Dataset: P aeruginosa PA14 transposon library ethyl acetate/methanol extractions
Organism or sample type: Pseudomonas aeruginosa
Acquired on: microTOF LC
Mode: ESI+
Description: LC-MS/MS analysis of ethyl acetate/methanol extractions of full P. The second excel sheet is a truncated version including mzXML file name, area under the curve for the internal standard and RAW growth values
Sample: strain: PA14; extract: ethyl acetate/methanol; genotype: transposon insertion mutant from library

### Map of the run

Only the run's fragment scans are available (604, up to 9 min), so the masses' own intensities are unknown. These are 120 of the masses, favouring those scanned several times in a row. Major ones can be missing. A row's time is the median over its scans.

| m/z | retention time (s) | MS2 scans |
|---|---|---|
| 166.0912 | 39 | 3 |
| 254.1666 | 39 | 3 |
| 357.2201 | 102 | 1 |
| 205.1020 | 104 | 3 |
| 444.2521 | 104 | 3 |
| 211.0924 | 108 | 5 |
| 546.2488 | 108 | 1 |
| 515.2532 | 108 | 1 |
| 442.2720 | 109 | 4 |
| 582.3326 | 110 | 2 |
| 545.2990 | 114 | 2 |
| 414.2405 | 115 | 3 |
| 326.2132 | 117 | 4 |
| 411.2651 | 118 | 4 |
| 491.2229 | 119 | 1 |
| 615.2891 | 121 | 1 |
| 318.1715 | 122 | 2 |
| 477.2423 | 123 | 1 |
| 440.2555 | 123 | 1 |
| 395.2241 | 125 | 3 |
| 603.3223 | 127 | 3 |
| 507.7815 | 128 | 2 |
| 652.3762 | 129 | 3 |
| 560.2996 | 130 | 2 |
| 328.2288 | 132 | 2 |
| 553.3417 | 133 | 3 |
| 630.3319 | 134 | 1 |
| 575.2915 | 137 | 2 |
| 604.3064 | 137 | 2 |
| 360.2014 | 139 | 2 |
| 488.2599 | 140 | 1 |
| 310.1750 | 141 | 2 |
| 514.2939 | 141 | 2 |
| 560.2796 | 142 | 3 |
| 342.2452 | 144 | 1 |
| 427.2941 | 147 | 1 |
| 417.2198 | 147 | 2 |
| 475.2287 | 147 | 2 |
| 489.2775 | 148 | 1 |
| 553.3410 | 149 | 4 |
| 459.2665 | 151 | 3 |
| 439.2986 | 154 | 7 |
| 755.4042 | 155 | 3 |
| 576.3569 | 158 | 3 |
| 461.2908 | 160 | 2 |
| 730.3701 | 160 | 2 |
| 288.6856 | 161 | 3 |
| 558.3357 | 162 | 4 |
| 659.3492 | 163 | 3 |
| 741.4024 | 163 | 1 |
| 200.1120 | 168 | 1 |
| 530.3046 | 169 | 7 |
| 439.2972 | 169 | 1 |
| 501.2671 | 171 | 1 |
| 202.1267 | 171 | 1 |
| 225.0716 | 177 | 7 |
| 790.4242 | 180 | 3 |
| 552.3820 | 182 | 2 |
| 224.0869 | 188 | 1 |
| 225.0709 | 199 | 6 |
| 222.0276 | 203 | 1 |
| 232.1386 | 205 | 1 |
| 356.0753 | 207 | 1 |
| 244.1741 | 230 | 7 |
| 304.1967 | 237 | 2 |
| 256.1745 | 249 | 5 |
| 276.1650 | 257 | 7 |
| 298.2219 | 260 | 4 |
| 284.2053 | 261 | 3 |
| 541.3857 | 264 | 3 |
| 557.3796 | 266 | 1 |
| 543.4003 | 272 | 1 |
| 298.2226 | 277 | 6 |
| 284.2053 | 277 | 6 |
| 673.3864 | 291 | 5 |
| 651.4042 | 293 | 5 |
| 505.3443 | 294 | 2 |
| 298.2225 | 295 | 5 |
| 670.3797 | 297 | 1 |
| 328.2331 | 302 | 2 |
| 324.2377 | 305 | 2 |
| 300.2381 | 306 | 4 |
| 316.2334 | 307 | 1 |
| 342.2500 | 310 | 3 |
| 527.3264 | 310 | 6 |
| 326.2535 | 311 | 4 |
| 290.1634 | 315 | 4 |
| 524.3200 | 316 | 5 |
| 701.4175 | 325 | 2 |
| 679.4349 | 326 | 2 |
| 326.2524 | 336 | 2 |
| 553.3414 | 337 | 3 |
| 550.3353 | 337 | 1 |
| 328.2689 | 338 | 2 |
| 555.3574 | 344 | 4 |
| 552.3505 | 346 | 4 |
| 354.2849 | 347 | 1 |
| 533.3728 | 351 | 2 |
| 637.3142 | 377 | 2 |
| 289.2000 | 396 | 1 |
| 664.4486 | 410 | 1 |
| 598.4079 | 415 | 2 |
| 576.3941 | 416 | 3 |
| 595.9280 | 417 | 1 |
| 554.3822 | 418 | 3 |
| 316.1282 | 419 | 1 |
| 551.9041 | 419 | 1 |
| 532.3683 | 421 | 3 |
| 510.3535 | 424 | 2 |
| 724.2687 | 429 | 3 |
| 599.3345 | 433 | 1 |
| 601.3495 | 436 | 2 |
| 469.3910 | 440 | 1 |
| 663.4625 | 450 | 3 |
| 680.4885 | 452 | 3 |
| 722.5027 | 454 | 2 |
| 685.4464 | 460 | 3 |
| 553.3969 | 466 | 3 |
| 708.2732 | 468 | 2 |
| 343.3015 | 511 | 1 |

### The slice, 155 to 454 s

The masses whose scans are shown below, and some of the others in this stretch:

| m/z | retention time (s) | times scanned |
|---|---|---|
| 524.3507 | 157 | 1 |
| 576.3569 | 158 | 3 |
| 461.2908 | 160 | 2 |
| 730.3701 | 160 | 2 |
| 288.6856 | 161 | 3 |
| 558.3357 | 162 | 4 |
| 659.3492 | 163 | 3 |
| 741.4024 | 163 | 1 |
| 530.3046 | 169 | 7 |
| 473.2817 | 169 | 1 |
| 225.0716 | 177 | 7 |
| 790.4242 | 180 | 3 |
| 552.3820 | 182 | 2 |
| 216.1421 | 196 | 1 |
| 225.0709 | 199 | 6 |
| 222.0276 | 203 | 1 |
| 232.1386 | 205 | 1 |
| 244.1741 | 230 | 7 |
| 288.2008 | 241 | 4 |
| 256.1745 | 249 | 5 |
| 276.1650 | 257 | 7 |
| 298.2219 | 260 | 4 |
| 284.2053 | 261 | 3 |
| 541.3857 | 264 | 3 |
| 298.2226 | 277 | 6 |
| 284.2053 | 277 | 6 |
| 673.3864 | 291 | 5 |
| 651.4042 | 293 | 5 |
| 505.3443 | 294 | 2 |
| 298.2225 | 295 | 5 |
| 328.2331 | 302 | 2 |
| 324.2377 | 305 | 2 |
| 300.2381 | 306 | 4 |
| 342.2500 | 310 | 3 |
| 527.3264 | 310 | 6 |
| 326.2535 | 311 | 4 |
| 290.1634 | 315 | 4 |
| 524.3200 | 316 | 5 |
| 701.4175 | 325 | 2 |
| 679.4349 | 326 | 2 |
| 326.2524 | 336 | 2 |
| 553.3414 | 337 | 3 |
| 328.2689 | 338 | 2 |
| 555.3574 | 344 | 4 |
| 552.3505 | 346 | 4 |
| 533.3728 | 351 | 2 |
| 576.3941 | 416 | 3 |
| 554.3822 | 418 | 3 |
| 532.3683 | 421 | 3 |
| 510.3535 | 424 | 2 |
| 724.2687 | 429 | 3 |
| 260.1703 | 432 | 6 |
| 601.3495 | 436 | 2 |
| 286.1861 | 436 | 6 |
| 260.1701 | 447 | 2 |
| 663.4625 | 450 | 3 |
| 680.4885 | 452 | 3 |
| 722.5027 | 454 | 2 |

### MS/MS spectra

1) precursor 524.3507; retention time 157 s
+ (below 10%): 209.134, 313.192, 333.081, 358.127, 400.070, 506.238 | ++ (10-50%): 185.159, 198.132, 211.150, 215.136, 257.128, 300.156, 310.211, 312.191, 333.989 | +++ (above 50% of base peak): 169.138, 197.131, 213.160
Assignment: Ion C26H46N5O6+, likely [M+H]+ of C26H45N5O6; structure open. This scan alone may not settle the call. Estimated probability 0.79.
Peak assignments: m/z 197.131 C15H17+; m/z 209.134 C16H17+; m/z 211.150 C16H19+; m/z 213.160 C11H21N2O2+; m/z 257.128 C15H17N2O2+; m/z 300.156 C13H22N3O5+
Ranked candidates for C26H45N5O6 [M+H]+: 0.43 CC(C)CC(NC(=O)C(N)C(C)C)C(=O)N1CCCC1C(=O)NC(C(=O)N1CCCC1C(=O)O)C(C)C; 0.57 something else

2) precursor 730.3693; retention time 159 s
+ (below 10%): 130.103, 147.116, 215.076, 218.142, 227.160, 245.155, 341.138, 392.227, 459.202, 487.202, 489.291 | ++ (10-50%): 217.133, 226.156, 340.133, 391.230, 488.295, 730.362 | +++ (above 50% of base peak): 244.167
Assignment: Ion C35H52N7O8S+, likely [M+H]+ of C35H51N7O8S; structure open. Estimated probability 0.92. Class: Polypeptides. This scan alone may not settle the call.
Peak assignments: m/z 147.116 C11H15+; m/z 217.133 C13H17N2O+; m/z 226.156 C11H20N3O2+; m/z 730.362 C35H52N7O8S+ precursor
Ranked candidates for C35H51N7O8S [M+H]+: 0.20 CSCCC(NC(=O)C1CCC(=O)N1)C(=O)N1CCCC1C(=O)NC(Cc1ccccc1)C(=O)N1CCCC1C(=O)NC(CCCCN)C(=O)O (in silico); 0.80 something else

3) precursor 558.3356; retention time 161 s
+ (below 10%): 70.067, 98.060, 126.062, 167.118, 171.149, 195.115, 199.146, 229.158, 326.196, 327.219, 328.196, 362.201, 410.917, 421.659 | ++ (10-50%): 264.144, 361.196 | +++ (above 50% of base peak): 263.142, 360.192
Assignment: [M+H]+ of C29H43N5O6; probably CC(C)C(N)C(=O)NC(C(=O)N1CCCC1C(=O)N1CCCC1C(=O)NC(Cc1ccccc1)C(=O)O)C(C)C or a near isomer. Estimated probability 0.77. Class: Polypeptides.
Peak assignments: m/z 171.149 C9H19N2O+; m/z 263.142 C19H19O+; m/z 360.192 C19H26N3O4+ (C10H18N2O2 lost)

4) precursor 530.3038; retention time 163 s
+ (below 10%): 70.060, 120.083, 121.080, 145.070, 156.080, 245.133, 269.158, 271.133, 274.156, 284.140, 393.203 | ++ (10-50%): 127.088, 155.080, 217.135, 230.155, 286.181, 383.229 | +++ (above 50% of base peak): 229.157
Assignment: Tentatively CCC(C)C(NC(=O)C1CCCN1C(=O)CNC(=O)C1CCCN1C(=O)C(N)Cc1ccccc1)C(=O)O or a related isomer (C27H39N5O6, [M+H]+). Estimated probability 0.52. Class: Polypeptides.
Peak assignments: m/z 120.083 C8H10N+; m/z 127.088 C6H11N2O+; m/z 156.080 C11H10N+; m/z 217.135 C13H17N2O+; m/z 230.155 C15H20NO+; m/z 245.133 C19H17+; m/z 271.133 C17H19O3+; m/z 274.156 C15H20N3O2+; m/z 286.181 C18H24NO2+
Ranked candidates for C27H39N5O6 [M+H]+: 0.36 CCC(C)C(NC(=O)C1CCCN1C(=O)CNC(=O)C1CCCN1C(=O)C(N)Cc1ccccc1)C(=O)O; 0.08 CC(C)CC(NC(=O)C1CCCN1C(=O)CNC(=O)C1CCCN1C(=O)C(N)Cc1ccccc1)C(=O)O (in silico); 0.04 CCC(C)C(NC(=O)C1CCCN1C(=O)C(Cc1ccccc1)NC(=O)C1CCCN1C(=O)CN)C(=O)O; 0.52 something else

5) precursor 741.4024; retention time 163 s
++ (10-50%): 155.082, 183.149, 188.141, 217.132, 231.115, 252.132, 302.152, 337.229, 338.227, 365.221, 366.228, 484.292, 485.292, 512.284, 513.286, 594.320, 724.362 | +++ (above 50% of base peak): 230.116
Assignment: Tentatively CCC(C)C(NC(=O)C1CCCN1C(=O)CNC(=O)C1CCCN1C(=O)C(N)Cc1ccccc1)C(=O)N1CCCC1C(=O)NC(CC(N)=O)C(=O)O or a related isomer (C36H52N8O9, [M+H]+). Estimated probability 0.62.
Peak assignments: m/z 155.082 C7H11N2O2+; m/z 183.149 C10H19N2O+; m/z 724.362 C36H50N7O9+ (NH3 lost)

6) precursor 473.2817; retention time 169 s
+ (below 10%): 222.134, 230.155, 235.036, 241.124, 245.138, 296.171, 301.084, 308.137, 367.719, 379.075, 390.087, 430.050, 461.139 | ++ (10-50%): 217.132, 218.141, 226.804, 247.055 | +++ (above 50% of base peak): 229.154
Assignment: Ion C25H37N4O5+, likely [M+H]+ of C25H36N4O5; structure open. This scan alone may not settle the call. Estimated probability 0.74.
Peak assignments: m/z 222.134 C9H20NO5+; m/z 229.154 C11H21N2O3+; m/z 241.124 C16H17O2+; m/z 301.084 C15H13N2O5+ (C10H24N2 lost)
Ranked candidates for C25H36N4O5 [M+H]+: 0.14 CCC(C)C(NC(=O)C1CCCN1C(=O)C(Cc1ccccc1)NC(=O)C1CCCN1)C(=O)O (in silico); 0.86 something else

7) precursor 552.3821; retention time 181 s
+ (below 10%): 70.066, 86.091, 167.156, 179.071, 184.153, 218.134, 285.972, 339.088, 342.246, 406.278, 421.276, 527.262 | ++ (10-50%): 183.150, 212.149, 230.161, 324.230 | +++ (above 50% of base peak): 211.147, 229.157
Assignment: Ion C28H50N5O6+, likely [M+H]+ of C28H49N5O6; structure open. Estimated probability 0.77.
Peak assignments: m/z 70.066 C4H8N+; m/z 167.156 C10H19N2+; m/z 179.071 C10H11O3+; m/z 183.150 C10H19N2O+; m/z 211.147 C16H19+; m/z 324.230 C17H30N3O3+; m/z 342.246 C22H32NO2+; m/z 421.276 C22H37N4O4+ (C6H13NO2 lost)
Ranked candidates for C28H49N5O6 [M+H]+: 0.15 CC(C)CC(N)C(=O)N1CCCC1C(=O)NC(CC(C)C)C(=O)N1CCCC1C(=O)NC(CC(C)C)C(=O)O; 0.03 CCC(C)C(N)C(=O)N1CCCC1C(=O)NC(C(=O)N1CCCC1C(=O)NC(C(=O)O)C(C)CC)C(C)CC (in silico); 0.82 something else

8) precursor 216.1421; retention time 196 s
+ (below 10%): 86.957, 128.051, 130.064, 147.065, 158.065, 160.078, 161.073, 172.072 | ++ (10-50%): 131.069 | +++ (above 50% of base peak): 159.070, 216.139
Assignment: The ion is C14H18NO+.

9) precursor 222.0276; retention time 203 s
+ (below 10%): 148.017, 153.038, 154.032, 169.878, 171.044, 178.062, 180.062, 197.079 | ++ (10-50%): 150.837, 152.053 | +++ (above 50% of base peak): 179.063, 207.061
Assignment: Likely calcium adduct ion: CaC9H12NOS+. This scan alone may not settle the call. Estimated probability 0.67.

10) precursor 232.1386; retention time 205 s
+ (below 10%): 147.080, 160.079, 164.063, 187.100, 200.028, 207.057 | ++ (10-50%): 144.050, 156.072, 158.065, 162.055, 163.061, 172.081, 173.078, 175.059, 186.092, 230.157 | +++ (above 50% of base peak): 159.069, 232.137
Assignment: Likely calcium adduct ion: CaC13H22N+. This scan alone may not settle the call. Estimated probability 0.63.

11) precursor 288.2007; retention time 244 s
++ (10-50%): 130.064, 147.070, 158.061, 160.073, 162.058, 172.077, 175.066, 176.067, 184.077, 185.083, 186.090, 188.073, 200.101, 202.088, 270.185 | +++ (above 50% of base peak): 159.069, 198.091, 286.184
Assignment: Tentative composition C18H26NO2+.

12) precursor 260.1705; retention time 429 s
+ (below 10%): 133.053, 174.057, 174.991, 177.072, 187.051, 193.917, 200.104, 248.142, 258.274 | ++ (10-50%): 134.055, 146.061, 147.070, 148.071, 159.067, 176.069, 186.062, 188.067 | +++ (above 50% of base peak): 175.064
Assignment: Likely calcium adduct ion: CaC15H26N+. This scan alone may not settle the call. Estimated probability 0.76.

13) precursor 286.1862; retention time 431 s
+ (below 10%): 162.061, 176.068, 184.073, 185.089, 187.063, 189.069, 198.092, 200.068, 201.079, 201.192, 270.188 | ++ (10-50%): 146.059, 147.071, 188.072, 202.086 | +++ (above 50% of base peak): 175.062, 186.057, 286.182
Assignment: Likely calcium adduct ion: CaC15H29NNa+. Estimated probability 0.79.

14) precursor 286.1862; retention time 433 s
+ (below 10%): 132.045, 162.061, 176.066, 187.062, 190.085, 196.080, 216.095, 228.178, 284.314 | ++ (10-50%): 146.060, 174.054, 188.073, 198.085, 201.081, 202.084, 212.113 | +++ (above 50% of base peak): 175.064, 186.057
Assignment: Likely calcium adduct ion: CaC17H28N+. Estimated probability 0.81.

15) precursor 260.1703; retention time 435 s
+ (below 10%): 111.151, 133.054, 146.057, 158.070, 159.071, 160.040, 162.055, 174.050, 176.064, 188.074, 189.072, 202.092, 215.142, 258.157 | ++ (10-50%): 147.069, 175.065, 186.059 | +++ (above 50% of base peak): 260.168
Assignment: Likely calcium adduct ion: CaC15H26N+. This scan alone may not settle the call. Estimated probability 0.70.

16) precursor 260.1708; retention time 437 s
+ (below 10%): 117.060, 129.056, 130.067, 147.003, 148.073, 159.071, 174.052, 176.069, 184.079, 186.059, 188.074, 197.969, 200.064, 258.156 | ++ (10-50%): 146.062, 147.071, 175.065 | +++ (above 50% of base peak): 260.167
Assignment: Likely calcium adduct ion: CaC15H26N+. This scan alone may not settle the call. Estimated probability 0.66.

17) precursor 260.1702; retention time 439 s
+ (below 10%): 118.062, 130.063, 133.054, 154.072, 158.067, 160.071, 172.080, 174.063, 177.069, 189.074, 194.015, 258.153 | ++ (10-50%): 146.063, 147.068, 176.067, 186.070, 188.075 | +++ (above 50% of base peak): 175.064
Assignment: Likely calcium adduct ion: CaC15H26N+. This scan alone may not settle the call. Estimated probability 0.69.

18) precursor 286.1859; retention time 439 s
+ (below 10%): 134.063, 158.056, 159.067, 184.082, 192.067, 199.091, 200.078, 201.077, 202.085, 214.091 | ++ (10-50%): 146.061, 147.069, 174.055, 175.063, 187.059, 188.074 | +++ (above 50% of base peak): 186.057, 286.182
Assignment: Likely calcium adduct ion: CaC15H29NNa+. Estimated probability 0.79.

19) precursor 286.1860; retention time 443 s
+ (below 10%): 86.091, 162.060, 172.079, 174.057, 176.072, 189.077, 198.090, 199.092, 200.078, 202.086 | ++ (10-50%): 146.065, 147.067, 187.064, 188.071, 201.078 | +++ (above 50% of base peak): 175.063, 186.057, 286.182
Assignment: Likely calcium adduct ion: CaC17H28N+. Estimated probability 0.81.

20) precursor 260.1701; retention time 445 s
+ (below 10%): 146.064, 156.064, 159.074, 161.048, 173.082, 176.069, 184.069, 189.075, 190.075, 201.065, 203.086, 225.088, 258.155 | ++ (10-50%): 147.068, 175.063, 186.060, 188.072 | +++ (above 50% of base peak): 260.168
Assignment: Likely calcium adduct ion: CaC15H26N+. This scan alone may not settle the call. Estimated probability 0.70.

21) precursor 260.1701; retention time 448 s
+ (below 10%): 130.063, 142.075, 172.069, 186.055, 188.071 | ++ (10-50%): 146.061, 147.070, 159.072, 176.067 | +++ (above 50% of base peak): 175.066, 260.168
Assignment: Likely calcium adduct ion: CaC15H26N+. This scan alone may not settle the call. Estimated probability 0.71.

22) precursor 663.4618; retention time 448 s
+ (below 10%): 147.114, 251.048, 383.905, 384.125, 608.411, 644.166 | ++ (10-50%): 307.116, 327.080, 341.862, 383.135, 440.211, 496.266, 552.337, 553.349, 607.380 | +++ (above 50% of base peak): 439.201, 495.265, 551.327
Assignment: Tentative composition C42H64O4P+. This scan alone may not settle the call. Estimated probability 0.69.
Peak assignments: m/z 439.201 C26H32O4P+; m/z 495.265 C30H40O4P+ (C12H24 lost); m/z 551.327 C34H48O4P+ (C8H16 lost); m/z 553.349 C34H50O4P+ (C8H14 lost)
Ranked candidates for C42H63O4P [M+H]+: 0.23 Tris(2,4-di-tert-butylphenyl)phosphate, CC(C)(C)c1ccc(OP(=O)(Oc2ccc(C(C)(C)C)cc2C(C)(C)C)Oc2ccc(C(C)(C)C)cc2C(C)(C)C)c(C(C)(C)C)c1; 0.04 tris(2,5-ditert-butylphenyl) phosphate, CC(C)(C)c1ccc(C(C)(C)C)c(OP(=O)(Oc2cc(C(C)(C)C)ccc2C(C)(C)C)Oc2cc(C(C)(C)C)ccc2C(C)(C)C)c1; 0.03 tris(2,3-ditert-butylphenyl) phosphate, CC(C)(C)c1cccc(OP(=O)(Oc2cccc(C(C)(C)C)c2C(C)(C)C)Oc2cccc(C(C)(C)C)c2C(C)(C)C)c1C(C)(C)C; 0.70 something else

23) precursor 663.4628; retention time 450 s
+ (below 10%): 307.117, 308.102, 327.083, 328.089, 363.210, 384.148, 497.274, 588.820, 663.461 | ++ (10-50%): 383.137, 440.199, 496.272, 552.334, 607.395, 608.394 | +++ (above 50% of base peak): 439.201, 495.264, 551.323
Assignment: Likely Tris(2,4-di-tert-butylphenyl)phosphate, CC(C)(C)c1ccc(OP(=O)(Oc2ccc(C(C)(C)C)cc2C(C)(C)C)Oc2ccc(C(C)(C)C)cc2C(C)(C)C)c(C(C)(C)C)c1 (C42H63O4P, [M+H]+). Estimated probability 0.83. Class: Organic phosphoric acids and derivatives.
Peak assignments: m/z 383.137 C22H24O4P+; m/z 439.201 C26H32O4P+; m/z 495.264 C30H40O4P+ (C12H24 lost); m/z 551.323 C34H48O4P+ (C8H16 lost); m/z 607.395 C38H56O4P+ (C4H8 lost)
Ranked candidates for C42H63O4P [M+H]+: 0.83 Tris(2,4-di-tert-butylphenyl)phosphate, CC(C)(C)c1ccc(OP(=O)(Oc2ccc(C(C)(C)C)cc2C(C)(C)C)Oc2ccc(C(C)(C)C)cc2C(C)(C)C)c(C(C)(C)C)c1; 0.17 something else

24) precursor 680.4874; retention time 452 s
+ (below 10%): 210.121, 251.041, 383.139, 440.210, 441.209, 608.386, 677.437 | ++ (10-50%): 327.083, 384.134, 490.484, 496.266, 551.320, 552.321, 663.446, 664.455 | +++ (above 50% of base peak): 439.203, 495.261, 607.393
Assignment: Elutes with scan 23, and the two masses fit one molecule, C42H63O4P, as [M+H]+ there and [M+NH4]+ here. Likely Tris(2,4-di-tert-butylphenyl)phosphate, CC(C)(C)c1ccc(OP(=O)(Oc2ccc(C(C)(C)C)cc2C(C)(C)C)Oc2ccc(C(C)(C)C)cc2C(C)(C)C)c(C(C)(C)C)c1 (C42H63O4P, [M+NH4]+). Estimated probability 0.83. Class: Organic phosphoric acids and derivatives.
Peak assignments: m/z 383.139 C22H24O4P+; m/z 384.134 C21H23NO4P+; m/z 439.203 C26H32O4P+; m/z 495.261 C30H40O4P+ (C12H27N lost); m/z 607.393 C38H56O4P+ (C4H11N lost); m/z 608.386 C37H55NO4P+ (C5H12 lost); m/z 663.446 C42H64O4P+ (NH3 lost); m/z 664.455 C41H63NO4P+ (CH4 lost)
Ranked candidates for C42H63O4P [M+NH4]+: 0.83 Tris(2,4-di-tert-butylphenyl)phosphate, CC(C)(C)c1ccc(OP(=O)(Oc2ccc(C(C)(C)C)cc2C(C)(C)C)Oc2ccc(C(C)(C)C)cc2C(C)(C)C)c(C(C)(C)C)c1; 0.17 something else

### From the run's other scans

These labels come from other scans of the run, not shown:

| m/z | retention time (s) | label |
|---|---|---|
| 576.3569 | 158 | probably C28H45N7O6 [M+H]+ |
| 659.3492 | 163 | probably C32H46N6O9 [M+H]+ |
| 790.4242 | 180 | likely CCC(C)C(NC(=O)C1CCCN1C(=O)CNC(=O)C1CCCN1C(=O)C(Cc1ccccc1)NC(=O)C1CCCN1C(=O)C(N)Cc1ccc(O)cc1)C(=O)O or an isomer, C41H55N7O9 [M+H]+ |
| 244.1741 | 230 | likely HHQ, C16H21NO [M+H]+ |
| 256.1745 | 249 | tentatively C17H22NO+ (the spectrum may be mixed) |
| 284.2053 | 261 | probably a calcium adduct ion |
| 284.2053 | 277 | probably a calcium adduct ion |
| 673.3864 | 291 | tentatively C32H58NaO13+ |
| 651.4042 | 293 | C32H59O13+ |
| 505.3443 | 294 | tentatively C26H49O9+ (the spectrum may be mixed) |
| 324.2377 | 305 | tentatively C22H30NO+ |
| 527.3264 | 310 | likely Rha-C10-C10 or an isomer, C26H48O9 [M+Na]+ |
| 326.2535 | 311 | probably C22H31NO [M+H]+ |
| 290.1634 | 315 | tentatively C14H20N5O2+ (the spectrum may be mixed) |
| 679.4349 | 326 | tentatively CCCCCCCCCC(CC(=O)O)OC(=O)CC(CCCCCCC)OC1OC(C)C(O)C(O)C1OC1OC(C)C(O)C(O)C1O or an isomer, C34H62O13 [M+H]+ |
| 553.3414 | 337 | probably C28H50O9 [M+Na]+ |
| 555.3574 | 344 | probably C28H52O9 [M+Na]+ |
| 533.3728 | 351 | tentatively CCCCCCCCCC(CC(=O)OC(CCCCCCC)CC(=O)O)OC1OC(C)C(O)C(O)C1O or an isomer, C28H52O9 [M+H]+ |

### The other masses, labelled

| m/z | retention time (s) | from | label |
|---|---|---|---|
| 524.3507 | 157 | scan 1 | probably C26H45N5O6 [M+H]+ |
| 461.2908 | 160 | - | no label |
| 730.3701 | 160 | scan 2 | probably C35H51N7O8S [M+H]+ |
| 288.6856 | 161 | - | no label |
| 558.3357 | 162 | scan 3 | likely CC(C)C(N)C(=O)NC(C(=O)N1CCCC1C(=O)N1CCCC1C(=O)NC(Cc1ccccc1)C(=O)O)C(C)C or an isomer, C29H43N5O6 [M+H]+ |
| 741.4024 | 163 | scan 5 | tentatively CCC(C)C(NC(=O)C1CCCN1C(=O)CNC(=O)C1CCCN1C(=O)C(N)Cc1ccccc1)C(=O)N1CCCC1C(=O)NC(CC(N)=O)C(=O)O or an isomer, C36H52N8O9 [M+H]+ |
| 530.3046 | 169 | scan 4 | tentatively CCC(C)C(NC(=O)C1CCCN1C(=O)CNC(=O)C1CCCN1C(=O)C(N)Cc1ccccc1)C(=O)O or an isomer, C27H39N5O6 [M+H]+ |
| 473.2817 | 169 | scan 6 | probably C25H36N4O5 [M+H]+ |
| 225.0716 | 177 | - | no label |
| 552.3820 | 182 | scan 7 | probably C28H49N5O6 [M+H]+ |
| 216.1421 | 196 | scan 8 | probably C14H18NO+ |
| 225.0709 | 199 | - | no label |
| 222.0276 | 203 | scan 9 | probably a calcium adduct ion |
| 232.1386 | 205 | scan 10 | probably a calcium adduct ion |
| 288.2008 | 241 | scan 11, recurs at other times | tentatively C18H26NO2+ (perhaps background, or a peak's tail) |
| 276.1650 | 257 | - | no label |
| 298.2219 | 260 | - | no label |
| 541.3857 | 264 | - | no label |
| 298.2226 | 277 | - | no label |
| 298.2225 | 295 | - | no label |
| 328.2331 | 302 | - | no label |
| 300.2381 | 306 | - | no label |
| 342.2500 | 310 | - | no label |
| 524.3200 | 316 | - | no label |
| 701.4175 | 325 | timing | probably [M+Na]+ of the molecule that gives 679.4349 (C34H62O13) |
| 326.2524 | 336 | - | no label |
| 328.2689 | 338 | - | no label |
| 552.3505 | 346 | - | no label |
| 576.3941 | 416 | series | probably an ethoxylated polymer, one of a series 44.026 Da apart in neutral mass |
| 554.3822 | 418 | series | probably an ethoxylated polymer, one of a series 44.026 Da apart in neutral mass |
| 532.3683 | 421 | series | probably an ethoxylated polymer, one of a series 44.026 Da apart in neutral mass |
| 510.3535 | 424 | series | probably an ethoxylated polymer, one of a series 44.026 Da apart in neutral mass |
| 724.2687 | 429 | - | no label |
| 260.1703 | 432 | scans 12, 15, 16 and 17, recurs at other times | probably a calcium adduct ion (perhaps background, or a peak's tail) |
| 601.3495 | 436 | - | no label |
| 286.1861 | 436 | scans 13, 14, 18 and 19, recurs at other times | probably a calcium adduct ion (perhaps background, or a peak's tail) |
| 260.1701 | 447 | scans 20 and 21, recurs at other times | probably a calcium adduct ion (perhaps background, or a peak's tail) |
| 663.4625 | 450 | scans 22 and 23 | likely Tris(2,4-di-tert-butylphenyl)phosphate, C42H63O4P [M+H]+, usually a lab contaminant |
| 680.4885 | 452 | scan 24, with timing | probably [M+NH4]+ of the molecule that gives 663.4625 (likely Tris(2,4-di-tert-butylphenyl)phosphate), usually a lab contaminant |
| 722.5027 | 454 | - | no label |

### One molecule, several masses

- At 326 s, 2 masses probably come from one molecule, tentatively CCCCCCCCCC(CC(=O)O)OC(=O)CC(CCCCCCC)OC1OC(C)C(O)C(O)C1OC1OC(C)C(O)C(O)C1O or an isomer (C34H62O13): 679.4349 [M+H]+ and 701.4175 [M+Na]+.
- At 450 s, 2 masses probably come from one molecule, likely Tris(2,4-di-tert-butylphenyl)phosphate (C42H63O4P), usually a lab contaminant: 663.4625 [M+H]+ and 680.4885 [M+NH4]+.